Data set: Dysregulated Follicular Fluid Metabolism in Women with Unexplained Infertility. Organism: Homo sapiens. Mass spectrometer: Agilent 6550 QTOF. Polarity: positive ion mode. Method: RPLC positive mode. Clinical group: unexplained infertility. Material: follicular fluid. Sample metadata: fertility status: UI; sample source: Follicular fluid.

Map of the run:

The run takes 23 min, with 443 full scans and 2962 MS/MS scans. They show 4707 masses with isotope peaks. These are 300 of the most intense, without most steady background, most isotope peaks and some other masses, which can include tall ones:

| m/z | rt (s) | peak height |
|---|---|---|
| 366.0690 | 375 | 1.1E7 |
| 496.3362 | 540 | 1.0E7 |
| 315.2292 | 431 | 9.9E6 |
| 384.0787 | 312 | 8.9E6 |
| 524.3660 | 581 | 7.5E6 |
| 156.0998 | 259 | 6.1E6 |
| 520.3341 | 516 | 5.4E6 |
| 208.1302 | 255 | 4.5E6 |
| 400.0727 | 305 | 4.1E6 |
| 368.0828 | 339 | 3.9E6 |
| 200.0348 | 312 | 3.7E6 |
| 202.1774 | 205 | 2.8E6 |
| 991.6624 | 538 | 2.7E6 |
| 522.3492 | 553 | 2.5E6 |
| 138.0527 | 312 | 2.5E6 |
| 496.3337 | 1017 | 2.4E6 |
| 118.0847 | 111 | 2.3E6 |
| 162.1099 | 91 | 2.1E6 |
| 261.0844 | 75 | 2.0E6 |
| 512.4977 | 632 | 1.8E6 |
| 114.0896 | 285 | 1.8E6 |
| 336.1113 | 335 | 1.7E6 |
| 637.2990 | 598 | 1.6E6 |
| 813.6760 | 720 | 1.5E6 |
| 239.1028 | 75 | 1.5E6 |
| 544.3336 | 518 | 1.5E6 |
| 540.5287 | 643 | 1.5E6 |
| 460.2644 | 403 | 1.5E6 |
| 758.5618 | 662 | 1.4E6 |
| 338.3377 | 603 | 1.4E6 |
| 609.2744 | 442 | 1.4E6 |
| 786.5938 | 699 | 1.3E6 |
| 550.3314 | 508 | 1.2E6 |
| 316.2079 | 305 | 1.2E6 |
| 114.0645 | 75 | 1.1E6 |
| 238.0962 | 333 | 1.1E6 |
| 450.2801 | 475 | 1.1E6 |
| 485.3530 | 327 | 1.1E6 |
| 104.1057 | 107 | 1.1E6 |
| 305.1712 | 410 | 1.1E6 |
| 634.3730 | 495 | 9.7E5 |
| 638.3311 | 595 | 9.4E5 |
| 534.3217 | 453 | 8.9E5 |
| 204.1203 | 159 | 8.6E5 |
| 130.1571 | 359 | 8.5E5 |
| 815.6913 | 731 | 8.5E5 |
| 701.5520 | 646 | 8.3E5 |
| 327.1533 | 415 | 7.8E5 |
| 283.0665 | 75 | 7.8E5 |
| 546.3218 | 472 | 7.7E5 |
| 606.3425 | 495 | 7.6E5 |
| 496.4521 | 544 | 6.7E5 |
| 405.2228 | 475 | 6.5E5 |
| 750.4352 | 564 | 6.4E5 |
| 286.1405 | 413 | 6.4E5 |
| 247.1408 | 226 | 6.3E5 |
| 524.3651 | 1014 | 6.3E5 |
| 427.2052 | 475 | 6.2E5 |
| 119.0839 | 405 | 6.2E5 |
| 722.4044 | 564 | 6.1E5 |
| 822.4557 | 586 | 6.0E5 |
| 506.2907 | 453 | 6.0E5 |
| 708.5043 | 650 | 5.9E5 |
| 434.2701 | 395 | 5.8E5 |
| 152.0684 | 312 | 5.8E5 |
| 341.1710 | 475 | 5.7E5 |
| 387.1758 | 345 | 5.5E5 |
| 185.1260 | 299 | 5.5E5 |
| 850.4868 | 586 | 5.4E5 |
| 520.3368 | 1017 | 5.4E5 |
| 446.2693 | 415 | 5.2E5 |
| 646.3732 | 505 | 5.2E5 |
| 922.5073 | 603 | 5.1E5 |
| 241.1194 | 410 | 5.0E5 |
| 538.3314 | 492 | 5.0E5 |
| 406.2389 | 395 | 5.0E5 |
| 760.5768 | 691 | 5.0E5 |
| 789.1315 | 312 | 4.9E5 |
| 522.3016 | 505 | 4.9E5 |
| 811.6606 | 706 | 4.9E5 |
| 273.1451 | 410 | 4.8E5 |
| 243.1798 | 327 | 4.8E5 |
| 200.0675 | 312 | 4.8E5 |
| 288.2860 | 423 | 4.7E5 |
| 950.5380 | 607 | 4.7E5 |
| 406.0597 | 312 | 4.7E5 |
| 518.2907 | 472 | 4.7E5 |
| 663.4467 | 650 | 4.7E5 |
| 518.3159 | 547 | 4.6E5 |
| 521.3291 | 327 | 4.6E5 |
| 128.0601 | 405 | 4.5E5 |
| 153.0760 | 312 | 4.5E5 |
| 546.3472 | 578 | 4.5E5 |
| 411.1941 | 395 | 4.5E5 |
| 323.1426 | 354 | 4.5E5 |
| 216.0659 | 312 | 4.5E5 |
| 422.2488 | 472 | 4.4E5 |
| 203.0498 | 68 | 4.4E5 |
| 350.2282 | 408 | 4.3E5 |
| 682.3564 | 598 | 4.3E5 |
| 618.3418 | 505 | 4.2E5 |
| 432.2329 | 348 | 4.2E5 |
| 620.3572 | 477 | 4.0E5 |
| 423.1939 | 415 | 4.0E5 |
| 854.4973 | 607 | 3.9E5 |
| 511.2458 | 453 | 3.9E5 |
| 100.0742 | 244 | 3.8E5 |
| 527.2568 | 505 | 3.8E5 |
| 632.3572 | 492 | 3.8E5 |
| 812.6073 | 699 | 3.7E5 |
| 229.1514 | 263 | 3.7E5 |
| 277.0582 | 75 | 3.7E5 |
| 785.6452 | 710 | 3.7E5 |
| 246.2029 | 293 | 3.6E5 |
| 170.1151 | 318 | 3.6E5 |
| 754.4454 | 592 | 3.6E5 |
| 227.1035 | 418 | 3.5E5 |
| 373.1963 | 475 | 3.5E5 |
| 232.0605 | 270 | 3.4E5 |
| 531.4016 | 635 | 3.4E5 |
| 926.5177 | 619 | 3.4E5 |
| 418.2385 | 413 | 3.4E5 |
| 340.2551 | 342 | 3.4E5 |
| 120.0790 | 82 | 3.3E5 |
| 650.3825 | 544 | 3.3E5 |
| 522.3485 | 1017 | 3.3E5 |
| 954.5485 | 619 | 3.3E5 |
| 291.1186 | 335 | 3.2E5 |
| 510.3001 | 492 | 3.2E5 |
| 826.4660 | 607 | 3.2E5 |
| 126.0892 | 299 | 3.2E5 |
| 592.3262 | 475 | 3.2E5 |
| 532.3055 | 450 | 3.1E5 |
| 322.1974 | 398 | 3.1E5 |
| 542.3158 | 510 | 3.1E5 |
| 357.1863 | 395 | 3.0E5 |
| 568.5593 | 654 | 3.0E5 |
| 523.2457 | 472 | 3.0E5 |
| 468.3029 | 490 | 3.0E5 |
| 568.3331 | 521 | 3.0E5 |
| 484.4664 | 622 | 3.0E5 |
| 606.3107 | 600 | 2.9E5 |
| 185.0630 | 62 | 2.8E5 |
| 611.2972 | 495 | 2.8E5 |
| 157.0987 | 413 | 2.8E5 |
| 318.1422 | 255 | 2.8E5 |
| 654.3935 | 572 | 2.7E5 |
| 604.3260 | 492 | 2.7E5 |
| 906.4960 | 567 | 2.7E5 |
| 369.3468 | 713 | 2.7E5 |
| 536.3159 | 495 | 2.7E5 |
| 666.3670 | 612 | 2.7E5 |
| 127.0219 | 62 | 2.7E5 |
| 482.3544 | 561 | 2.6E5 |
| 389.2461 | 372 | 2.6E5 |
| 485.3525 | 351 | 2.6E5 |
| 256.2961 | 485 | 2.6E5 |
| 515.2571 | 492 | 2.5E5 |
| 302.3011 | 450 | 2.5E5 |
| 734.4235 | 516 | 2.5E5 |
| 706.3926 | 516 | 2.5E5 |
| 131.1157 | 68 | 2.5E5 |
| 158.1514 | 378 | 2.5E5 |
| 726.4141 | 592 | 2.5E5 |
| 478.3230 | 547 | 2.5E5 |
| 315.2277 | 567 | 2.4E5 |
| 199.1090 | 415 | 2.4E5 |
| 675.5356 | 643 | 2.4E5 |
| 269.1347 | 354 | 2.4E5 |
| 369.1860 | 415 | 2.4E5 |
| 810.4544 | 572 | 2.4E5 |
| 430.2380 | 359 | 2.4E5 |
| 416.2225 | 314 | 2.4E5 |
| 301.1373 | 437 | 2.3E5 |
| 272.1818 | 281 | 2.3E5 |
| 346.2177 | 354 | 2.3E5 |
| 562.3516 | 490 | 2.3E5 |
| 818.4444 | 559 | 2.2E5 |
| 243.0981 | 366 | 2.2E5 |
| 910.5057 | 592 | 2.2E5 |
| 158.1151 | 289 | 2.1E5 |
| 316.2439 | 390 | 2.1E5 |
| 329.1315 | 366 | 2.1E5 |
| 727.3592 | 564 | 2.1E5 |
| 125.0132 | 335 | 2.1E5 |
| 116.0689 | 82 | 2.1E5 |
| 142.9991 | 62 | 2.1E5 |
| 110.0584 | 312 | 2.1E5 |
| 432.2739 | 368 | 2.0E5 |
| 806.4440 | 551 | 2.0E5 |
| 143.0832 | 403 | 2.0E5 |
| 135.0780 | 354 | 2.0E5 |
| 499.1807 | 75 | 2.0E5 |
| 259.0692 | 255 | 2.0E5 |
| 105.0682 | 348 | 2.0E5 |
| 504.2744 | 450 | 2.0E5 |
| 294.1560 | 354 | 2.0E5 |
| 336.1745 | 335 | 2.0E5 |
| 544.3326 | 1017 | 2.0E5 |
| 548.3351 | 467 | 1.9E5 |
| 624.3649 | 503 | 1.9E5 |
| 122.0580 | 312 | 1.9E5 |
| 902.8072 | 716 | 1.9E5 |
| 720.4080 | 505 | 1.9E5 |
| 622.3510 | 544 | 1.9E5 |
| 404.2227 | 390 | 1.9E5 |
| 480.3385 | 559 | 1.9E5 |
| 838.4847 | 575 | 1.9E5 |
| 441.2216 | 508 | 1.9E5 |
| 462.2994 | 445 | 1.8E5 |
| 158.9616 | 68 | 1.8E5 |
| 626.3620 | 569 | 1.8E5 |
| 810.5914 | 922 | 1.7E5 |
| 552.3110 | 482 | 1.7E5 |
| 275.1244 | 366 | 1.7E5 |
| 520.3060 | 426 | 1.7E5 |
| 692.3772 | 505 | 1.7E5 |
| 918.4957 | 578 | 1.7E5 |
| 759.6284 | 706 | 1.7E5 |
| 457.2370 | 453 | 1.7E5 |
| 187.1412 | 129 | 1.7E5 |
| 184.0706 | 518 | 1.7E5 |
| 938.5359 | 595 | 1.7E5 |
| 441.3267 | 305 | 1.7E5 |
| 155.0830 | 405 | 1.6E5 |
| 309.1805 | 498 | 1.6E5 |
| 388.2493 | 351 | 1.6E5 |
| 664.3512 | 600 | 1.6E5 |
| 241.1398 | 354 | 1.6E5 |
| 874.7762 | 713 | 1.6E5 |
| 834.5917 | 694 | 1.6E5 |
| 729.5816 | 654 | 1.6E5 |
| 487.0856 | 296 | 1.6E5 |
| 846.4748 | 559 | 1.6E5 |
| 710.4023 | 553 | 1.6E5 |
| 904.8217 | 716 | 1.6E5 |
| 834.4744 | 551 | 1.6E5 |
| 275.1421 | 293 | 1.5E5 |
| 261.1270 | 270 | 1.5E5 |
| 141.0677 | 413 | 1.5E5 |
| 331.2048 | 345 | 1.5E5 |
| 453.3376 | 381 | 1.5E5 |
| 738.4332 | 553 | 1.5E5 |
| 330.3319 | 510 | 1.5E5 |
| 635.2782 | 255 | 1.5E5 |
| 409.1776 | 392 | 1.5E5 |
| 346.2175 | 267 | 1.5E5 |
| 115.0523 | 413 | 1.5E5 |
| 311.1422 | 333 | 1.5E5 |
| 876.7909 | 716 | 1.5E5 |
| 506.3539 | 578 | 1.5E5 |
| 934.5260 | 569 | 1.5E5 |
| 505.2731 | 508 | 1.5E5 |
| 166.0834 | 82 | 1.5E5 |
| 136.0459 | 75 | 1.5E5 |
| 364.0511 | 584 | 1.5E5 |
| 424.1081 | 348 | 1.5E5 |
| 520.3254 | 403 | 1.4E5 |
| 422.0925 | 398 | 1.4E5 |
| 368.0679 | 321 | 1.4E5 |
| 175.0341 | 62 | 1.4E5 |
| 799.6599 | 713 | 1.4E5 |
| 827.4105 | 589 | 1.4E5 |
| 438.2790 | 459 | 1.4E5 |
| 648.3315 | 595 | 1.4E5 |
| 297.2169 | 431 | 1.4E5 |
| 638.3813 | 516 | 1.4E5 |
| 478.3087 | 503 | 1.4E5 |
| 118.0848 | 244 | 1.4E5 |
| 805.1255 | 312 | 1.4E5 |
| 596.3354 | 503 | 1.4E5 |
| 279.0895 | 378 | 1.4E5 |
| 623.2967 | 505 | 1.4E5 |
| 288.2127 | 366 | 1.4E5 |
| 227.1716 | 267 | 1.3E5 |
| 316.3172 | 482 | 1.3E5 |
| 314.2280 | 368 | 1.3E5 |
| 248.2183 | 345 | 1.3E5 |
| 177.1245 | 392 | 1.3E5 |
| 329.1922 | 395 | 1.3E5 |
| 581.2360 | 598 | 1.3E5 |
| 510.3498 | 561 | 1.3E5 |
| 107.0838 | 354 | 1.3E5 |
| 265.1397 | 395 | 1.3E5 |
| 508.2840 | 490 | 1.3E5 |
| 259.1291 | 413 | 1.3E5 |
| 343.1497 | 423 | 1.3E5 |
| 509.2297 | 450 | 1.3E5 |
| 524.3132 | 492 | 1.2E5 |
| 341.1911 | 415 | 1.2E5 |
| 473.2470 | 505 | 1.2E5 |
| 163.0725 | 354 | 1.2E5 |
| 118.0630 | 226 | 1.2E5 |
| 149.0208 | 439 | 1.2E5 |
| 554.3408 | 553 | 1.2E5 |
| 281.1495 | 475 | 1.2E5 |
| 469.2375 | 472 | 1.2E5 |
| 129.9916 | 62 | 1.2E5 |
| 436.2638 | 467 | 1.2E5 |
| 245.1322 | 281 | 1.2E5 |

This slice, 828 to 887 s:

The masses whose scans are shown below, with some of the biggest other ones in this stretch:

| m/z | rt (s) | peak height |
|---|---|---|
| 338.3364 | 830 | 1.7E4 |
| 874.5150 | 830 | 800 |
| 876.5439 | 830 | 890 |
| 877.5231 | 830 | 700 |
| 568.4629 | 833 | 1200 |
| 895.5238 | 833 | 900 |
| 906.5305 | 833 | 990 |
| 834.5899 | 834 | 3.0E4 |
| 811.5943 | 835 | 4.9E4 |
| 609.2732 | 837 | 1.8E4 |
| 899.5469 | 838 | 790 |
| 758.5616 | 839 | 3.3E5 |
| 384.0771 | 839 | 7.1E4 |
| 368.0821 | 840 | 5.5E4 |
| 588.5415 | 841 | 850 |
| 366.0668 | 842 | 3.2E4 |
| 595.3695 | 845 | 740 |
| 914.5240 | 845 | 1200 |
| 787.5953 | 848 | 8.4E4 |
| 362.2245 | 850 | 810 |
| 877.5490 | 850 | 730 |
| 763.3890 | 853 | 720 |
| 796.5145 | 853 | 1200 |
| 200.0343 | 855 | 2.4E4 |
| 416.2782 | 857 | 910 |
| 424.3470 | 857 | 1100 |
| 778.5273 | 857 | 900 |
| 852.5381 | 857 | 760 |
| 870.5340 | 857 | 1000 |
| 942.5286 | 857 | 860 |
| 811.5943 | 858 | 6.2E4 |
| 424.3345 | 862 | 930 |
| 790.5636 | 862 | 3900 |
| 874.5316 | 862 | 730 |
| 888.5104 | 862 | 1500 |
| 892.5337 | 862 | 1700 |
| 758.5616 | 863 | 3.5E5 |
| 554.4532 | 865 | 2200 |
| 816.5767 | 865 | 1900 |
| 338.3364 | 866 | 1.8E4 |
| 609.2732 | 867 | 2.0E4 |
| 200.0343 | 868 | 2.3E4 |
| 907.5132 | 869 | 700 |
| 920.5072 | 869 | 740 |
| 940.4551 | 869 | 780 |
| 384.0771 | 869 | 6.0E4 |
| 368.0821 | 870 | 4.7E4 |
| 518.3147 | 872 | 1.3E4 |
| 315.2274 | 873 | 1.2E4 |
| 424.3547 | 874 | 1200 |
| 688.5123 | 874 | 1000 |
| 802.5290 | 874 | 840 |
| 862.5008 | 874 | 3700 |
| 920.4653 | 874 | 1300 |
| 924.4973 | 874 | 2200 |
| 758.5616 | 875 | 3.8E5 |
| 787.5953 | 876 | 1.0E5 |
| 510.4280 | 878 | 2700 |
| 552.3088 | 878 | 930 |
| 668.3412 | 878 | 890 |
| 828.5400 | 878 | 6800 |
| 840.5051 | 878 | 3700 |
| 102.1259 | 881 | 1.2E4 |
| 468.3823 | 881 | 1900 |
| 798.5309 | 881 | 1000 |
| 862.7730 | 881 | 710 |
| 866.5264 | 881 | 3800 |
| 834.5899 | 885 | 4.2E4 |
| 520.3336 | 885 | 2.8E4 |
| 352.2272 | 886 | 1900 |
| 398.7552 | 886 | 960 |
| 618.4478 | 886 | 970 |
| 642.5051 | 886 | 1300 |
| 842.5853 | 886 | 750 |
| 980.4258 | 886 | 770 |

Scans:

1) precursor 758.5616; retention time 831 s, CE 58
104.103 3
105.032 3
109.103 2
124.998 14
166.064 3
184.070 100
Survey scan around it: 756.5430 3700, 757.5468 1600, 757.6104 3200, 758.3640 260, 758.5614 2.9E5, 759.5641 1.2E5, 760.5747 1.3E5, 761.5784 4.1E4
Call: Composition C42H81NO8P+; not identified further. This scan alone may not settle the call.

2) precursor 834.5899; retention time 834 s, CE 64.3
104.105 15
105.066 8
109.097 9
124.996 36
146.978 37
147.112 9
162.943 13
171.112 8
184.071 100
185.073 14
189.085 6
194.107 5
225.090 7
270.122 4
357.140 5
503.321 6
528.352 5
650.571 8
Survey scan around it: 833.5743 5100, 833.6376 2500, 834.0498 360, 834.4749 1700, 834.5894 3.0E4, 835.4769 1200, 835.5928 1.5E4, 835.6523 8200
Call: Probably PC 40:6, C48H84NO8P, as [M+H]+. Estimated probability 0.78.
Peak formulas, by exact mass: 104.105 C5H14NO+; 225.090 C15H13O2+; 270.122 C13H21NO3P+

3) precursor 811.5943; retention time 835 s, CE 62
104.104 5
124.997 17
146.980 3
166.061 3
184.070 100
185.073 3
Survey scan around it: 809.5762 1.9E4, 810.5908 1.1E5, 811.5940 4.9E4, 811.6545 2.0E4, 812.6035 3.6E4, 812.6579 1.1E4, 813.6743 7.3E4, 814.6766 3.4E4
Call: Ion formula probably C46H85NO8P+. The selected precursor is its M+1 isotope peak.

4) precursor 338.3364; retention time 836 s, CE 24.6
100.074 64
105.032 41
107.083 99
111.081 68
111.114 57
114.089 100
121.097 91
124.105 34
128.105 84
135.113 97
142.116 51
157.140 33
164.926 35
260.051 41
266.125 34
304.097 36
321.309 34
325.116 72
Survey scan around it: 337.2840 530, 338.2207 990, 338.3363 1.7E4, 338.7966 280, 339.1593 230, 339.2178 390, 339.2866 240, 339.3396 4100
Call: Neutral losses: NH3 to 321.309.

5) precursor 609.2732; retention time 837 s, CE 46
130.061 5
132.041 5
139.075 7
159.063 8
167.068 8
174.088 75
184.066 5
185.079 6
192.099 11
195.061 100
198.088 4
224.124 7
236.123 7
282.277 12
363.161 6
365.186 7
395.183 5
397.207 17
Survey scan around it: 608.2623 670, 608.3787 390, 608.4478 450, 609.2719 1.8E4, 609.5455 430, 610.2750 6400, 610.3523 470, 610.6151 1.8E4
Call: Composition C33H41N2O9+; not identified further.

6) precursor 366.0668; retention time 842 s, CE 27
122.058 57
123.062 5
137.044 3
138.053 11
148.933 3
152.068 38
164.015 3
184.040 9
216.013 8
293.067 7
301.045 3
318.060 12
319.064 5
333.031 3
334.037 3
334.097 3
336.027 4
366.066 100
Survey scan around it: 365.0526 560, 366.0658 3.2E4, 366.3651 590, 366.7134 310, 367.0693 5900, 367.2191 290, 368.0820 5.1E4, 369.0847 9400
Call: Unassigned.

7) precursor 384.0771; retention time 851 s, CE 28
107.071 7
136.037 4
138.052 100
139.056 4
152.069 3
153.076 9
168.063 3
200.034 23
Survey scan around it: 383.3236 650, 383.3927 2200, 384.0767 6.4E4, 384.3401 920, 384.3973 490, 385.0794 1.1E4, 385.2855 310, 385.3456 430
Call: Composition C16H16F2N3O4S+; not identified further.

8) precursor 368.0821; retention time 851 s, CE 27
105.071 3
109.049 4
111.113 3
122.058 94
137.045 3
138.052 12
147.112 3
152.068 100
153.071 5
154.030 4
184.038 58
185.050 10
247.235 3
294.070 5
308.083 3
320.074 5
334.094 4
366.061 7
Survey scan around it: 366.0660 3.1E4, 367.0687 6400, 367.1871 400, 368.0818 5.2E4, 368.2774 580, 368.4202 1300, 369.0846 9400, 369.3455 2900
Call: Unassigned.

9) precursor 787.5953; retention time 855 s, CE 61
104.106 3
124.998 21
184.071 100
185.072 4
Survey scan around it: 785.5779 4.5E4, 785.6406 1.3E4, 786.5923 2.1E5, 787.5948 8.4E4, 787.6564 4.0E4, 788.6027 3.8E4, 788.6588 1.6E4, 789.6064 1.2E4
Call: Ion formula probably C44H85NO8P+. Estimated probability 0.86. Likely class: Glycerophospholipids. The selected precursor is its M+1 isotope peak.

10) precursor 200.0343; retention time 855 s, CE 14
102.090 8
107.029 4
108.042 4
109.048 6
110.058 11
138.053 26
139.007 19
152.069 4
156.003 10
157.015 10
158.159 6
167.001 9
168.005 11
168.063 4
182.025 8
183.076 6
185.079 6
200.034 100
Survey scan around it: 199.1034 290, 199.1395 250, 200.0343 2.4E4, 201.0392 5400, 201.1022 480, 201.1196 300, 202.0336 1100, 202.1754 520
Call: Unknown.

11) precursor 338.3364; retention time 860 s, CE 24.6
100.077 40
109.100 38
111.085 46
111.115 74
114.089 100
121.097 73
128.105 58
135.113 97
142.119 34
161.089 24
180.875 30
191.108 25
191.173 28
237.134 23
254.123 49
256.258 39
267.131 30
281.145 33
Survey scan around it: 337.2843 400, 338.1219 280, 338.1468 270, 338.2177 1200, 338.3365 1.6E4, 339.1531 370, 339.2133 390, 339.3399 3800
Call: Small ions: 109.100 C8H13+.

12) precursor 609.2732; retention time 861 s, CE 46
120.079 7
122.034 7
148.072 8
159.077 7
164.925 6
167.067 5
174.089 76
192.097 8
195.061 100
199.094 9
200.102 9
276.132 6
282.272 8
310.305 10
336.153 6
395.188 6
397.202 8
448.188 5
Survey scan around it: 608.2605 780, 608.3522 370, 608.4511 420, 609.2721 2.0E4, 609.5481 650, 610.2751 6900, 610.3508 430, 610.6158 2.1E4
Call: Composition C33H41N2O9+; not identified further. This scan alone may not settle the call.

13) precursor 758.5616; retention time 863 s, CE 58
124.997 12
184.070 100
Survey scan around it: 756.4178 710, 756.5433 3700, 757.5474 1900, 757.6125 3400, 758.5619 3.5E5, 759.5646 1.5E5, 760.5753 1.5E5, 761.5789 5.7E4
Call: Composition C42H81NO8P+; not identified further. This scan alone may not settle the call.

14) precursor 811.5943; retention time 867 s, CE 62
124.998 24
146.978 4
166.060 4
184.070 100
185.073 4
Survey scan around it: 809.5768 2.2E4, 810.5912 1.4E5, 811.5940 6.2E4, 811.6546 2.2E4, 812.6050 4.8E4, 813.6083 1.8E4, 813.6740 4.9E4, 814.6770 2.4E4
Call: Ion formula probably C46H85NO8P+. The selected precursor is its M+1 isotope peak.

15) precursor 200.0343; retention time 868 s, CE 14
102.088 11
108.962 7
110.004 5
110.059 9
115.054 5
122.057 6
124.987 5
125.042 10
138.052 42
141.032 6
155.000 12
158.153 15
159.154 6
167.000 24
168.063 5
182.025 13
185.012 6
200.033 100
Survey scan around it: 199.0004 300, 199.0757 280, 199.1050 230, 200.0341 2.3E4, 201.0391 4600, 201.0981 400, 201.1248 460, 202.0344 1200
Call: Neutral losses: H2O to 182.025.

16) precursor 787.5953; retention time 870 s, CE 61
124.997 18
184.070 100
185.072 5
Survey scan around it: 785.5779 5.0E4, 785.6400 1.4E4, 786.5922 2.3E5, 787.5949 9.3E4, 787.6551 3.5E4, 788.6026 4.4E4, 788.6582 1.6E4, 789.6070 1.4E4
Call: Ion formula probably C44H85NO8P+. Estimated probability 0.88. Likely class: Glycerophospholipids. The selected precursor is its M+1 isotope peak.

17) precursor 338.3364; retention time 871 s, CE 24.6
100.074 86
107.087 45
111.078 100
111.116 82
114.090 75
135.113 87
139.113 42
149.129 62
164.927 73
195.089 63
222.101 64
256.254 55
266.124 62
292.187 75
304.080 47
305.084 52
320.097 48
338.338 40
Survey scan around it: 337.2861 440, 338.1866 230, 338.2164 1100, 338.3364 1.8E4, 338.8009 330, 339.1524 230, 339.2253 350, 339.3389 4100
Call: Small ions: 111.116 C8H15+.

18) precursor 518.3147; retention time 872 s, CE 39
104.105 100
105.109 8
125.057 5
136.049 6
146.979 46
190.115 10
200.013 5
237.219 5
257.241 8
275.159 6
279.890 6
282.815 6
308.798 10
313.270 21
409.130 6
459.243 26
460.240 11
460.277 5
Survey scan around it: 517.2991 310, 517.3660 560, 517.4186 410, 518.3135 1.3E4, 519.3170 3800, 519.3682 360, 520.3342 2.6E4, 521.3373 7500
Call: Ion formula probably C24H50NNaO7P+. This scan alone may not settle the call. Some main peaks are unassigned, so the spectrum may be mixed.

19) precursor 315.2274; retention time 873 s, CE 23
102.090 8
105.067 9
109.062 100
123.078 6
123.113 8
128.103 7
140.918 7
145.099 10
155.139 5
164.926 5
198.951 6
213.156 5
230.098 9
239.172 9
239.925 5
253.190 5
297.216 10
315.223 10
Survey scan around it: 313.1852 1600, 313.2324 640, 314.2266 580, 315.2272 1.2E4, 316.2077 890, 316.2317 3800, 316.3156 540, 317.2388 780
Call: Ion formula probably C19H32NaO2+. Estimated probability 0.66.
Peak formulas, by exact mass: 109.062 C5H10NaO+; 123.078 C6H12NaO+ (loss of C13H20O); 145.099 C11H13+; 297.216 C19H30NaO+ (loss of H2O); 315.223 C19H32NaO2+ precursor

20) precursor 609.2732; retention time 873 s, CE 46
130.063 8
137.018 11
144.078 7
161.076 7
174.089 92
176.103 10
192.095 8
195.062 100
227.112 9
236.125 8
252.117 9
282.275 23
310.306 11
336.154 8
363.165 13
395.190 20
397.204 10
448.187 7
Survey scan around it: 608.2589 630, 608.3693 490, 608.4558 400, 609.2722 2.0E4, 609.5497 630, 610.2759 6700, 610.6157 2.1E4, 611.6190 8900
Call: Ion formula probably C33H41N2O9+. Estimated probability 0.88.
Peak formulas, by exact mass: 137.018 C2H5N2O5+; 174.089 C11H12NO+; 363.165 C19H25NO6+•; 395.190 C20H29NO7+•; 397.204 C20H31NO7+•; 448.187 C30H26NO3+

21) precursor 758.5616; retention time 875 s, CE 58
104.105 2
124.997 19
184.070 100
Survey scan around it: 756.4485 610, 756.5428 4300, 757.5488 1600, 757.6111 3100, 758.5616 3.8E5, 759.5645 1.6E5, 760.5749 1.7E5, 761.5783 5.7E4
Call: Composition C42H81NO8P+; not identified further. This scan alone may not settle the call.

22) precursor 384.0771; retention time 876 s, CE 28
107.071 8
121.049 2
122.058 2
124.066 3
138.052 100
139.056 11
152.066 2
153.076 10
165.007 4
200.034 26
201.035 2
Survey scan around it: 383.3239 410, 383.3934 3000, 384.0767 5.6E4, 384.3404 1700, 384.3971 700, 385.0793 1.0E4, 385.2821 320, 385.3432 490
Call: Composition C16H16F2N3O4S+; not identified further.

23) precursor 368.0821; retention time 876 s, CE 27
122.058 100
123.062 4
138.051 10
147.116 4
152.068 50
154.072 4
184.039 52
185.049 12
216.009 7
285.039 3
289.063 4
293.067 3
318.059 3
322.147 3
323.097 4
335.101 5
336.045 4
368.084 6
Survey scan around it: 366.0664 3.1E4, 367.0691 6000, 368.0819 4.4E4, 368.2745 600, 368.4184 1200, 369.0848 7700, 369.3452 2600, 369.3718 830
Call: Unknown.

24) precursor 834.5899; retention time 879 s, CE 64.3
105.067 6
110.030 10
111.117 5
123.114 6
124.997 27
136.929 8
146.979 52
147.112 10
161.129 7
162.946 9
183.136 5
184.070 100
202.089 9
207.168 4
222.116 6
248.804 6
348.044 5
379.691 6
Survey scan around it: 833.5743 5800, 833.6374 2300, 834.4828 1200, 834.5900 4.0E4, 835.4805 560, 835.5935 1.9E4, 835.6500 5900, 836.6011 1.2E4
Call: Ion formula probably C48H85NO8P+. This scan alone may not settle the call.

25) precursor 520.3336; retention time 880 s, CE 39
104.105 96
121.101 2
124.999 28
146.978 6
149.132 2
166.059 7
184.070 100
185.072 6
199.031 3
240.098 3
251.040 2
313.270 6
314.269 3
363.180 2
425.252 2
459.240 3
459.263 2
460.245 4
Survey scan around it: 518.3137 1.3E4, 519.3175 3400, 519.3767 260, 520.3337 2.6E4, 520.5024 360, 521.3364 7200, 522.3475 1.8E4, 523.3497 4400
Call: Ion formula probably C26H51NO7P+. This scan alone may not settle the call.

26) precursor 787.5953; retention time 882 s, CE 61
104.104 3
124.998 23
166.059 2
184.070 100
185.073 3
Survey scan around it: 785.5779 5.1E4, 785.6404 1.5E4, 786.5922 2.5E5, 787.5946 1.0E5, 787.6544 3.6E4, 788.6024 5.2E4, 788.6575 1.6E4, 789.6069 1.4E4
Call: Ion formula probably C44H85NO8P+. The selected precursor is its M+1 isotope peak. Estimated probability 0.84.

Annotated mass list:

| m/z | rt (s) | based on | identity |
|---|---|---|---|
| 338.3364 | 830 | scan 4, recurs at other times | no label (perhaps background, or a peak's tail) |
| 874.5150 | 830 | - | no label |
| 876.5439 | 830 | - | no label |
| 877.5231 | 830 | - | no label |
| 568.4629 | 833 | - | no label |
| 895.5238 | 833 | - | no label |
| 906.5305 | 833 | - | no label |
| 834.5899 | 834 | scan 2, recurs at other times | likely PC 40:6, C48H84NO8P [M+H]+ (perhaps background, or a peak's tail) |
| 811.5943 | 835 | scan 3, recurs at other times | perhaps an isotope peak of C46H85NO8P+ (perhaps background, or a peak's tail) |
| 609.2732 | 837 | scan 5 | probably C33H41N2O9+ |
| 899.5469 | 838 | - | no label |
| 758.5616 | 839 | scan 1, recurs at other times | probably C42H81NO8P+ (perhaps background, or a peak's tail) |
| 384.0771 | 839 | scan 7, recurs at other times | probably C16H16F2N3O4S+ (perhaps background, or a peak's tail) |
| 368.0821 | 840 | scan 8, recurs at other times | no label (perhaps background, or a peak's tail) |
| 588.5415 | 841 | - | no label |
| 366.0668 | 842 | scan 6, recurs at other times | no label (perhaps background, or a peak's tail) |
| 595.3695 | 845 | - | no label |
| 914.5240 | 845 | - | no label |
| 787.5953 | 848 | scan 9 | perhaps an isotope peak of C44H85NO8P+ |
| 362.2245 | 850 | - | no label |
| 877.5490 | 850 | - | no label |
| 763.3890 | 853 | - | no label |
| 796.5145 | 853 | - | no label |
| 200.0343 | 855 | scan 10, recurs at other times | no label (perhaps background, or a peak's tail) |
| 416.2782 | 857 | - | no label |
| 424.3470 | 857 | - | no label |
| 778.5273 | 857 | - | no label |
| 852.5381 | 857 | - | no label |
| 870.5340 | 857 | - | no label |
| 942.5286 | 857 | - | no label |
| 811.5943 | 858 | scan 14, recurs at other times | perhaps an isotope peak of C46H85NO8P+ (perhaps background, or a peak's tail) |
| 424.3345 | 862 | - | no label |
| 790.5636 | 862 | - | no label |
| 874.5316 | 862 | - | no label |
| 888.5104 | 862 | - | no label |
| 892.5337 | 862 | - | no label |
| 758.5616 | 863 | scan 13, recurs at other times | probably C42H81NO8P+ (perhaps background, or a peak's tail) |
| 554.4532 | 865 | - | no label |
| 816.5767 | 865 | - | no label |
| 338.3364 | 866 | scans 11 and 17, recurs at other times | no label (perhaps background, or a peak's tail) |
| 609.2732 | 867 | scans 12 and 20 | probably C33H41N2O9+ |
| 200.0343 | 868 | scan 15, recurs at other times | no label (perhaps background, or a peak's tail) |
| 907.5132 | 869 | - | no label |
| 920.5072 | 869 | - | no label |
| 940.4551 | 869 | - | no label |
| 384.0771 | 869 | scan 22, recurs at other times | probably C16H16F2N3O4S+ (perhaps background, or a peak's tail) |
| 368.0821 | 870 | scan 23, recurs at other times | no label (perhaps background, or a peak's tail) |
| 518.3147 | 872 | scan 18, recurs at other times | tentatively C24H50NNaO7P+ (the spectrum may be mixed) (perhaps background, or a peak's tail) |
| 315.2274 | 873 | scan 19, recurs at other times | tentatively C19H32NaO2+ (perhaps background, or a peak's tail) |
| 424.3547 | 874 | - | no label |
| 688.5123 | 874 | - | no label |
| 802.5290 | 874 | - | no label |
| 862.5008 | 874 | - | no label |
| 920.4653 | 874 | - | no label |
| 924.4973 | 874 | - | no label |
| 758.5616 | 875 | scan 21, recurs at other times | probably C42H81NO8P+ (perhaps background, or a peak's tail) |
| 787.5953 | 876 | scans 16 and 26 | perhaps an isotope peak of C44H85NO8P+ |
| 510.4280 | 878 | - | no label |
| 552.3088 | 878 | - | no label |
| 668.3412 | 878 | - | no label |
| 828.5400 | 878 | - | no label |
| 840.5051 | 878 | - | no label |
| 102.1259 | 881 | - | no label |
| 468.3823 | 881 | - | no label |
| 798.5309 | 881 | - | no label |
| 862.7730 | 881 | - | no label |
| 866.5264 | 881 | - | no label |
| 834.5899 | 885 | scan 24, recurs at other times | tentatively C48H85NO8P+ (perhaps background, or a peak's tail) |
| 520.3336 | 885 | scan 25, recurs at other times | tentatively C26H51NO7P+ (perhaps background, or a peak's tail) |
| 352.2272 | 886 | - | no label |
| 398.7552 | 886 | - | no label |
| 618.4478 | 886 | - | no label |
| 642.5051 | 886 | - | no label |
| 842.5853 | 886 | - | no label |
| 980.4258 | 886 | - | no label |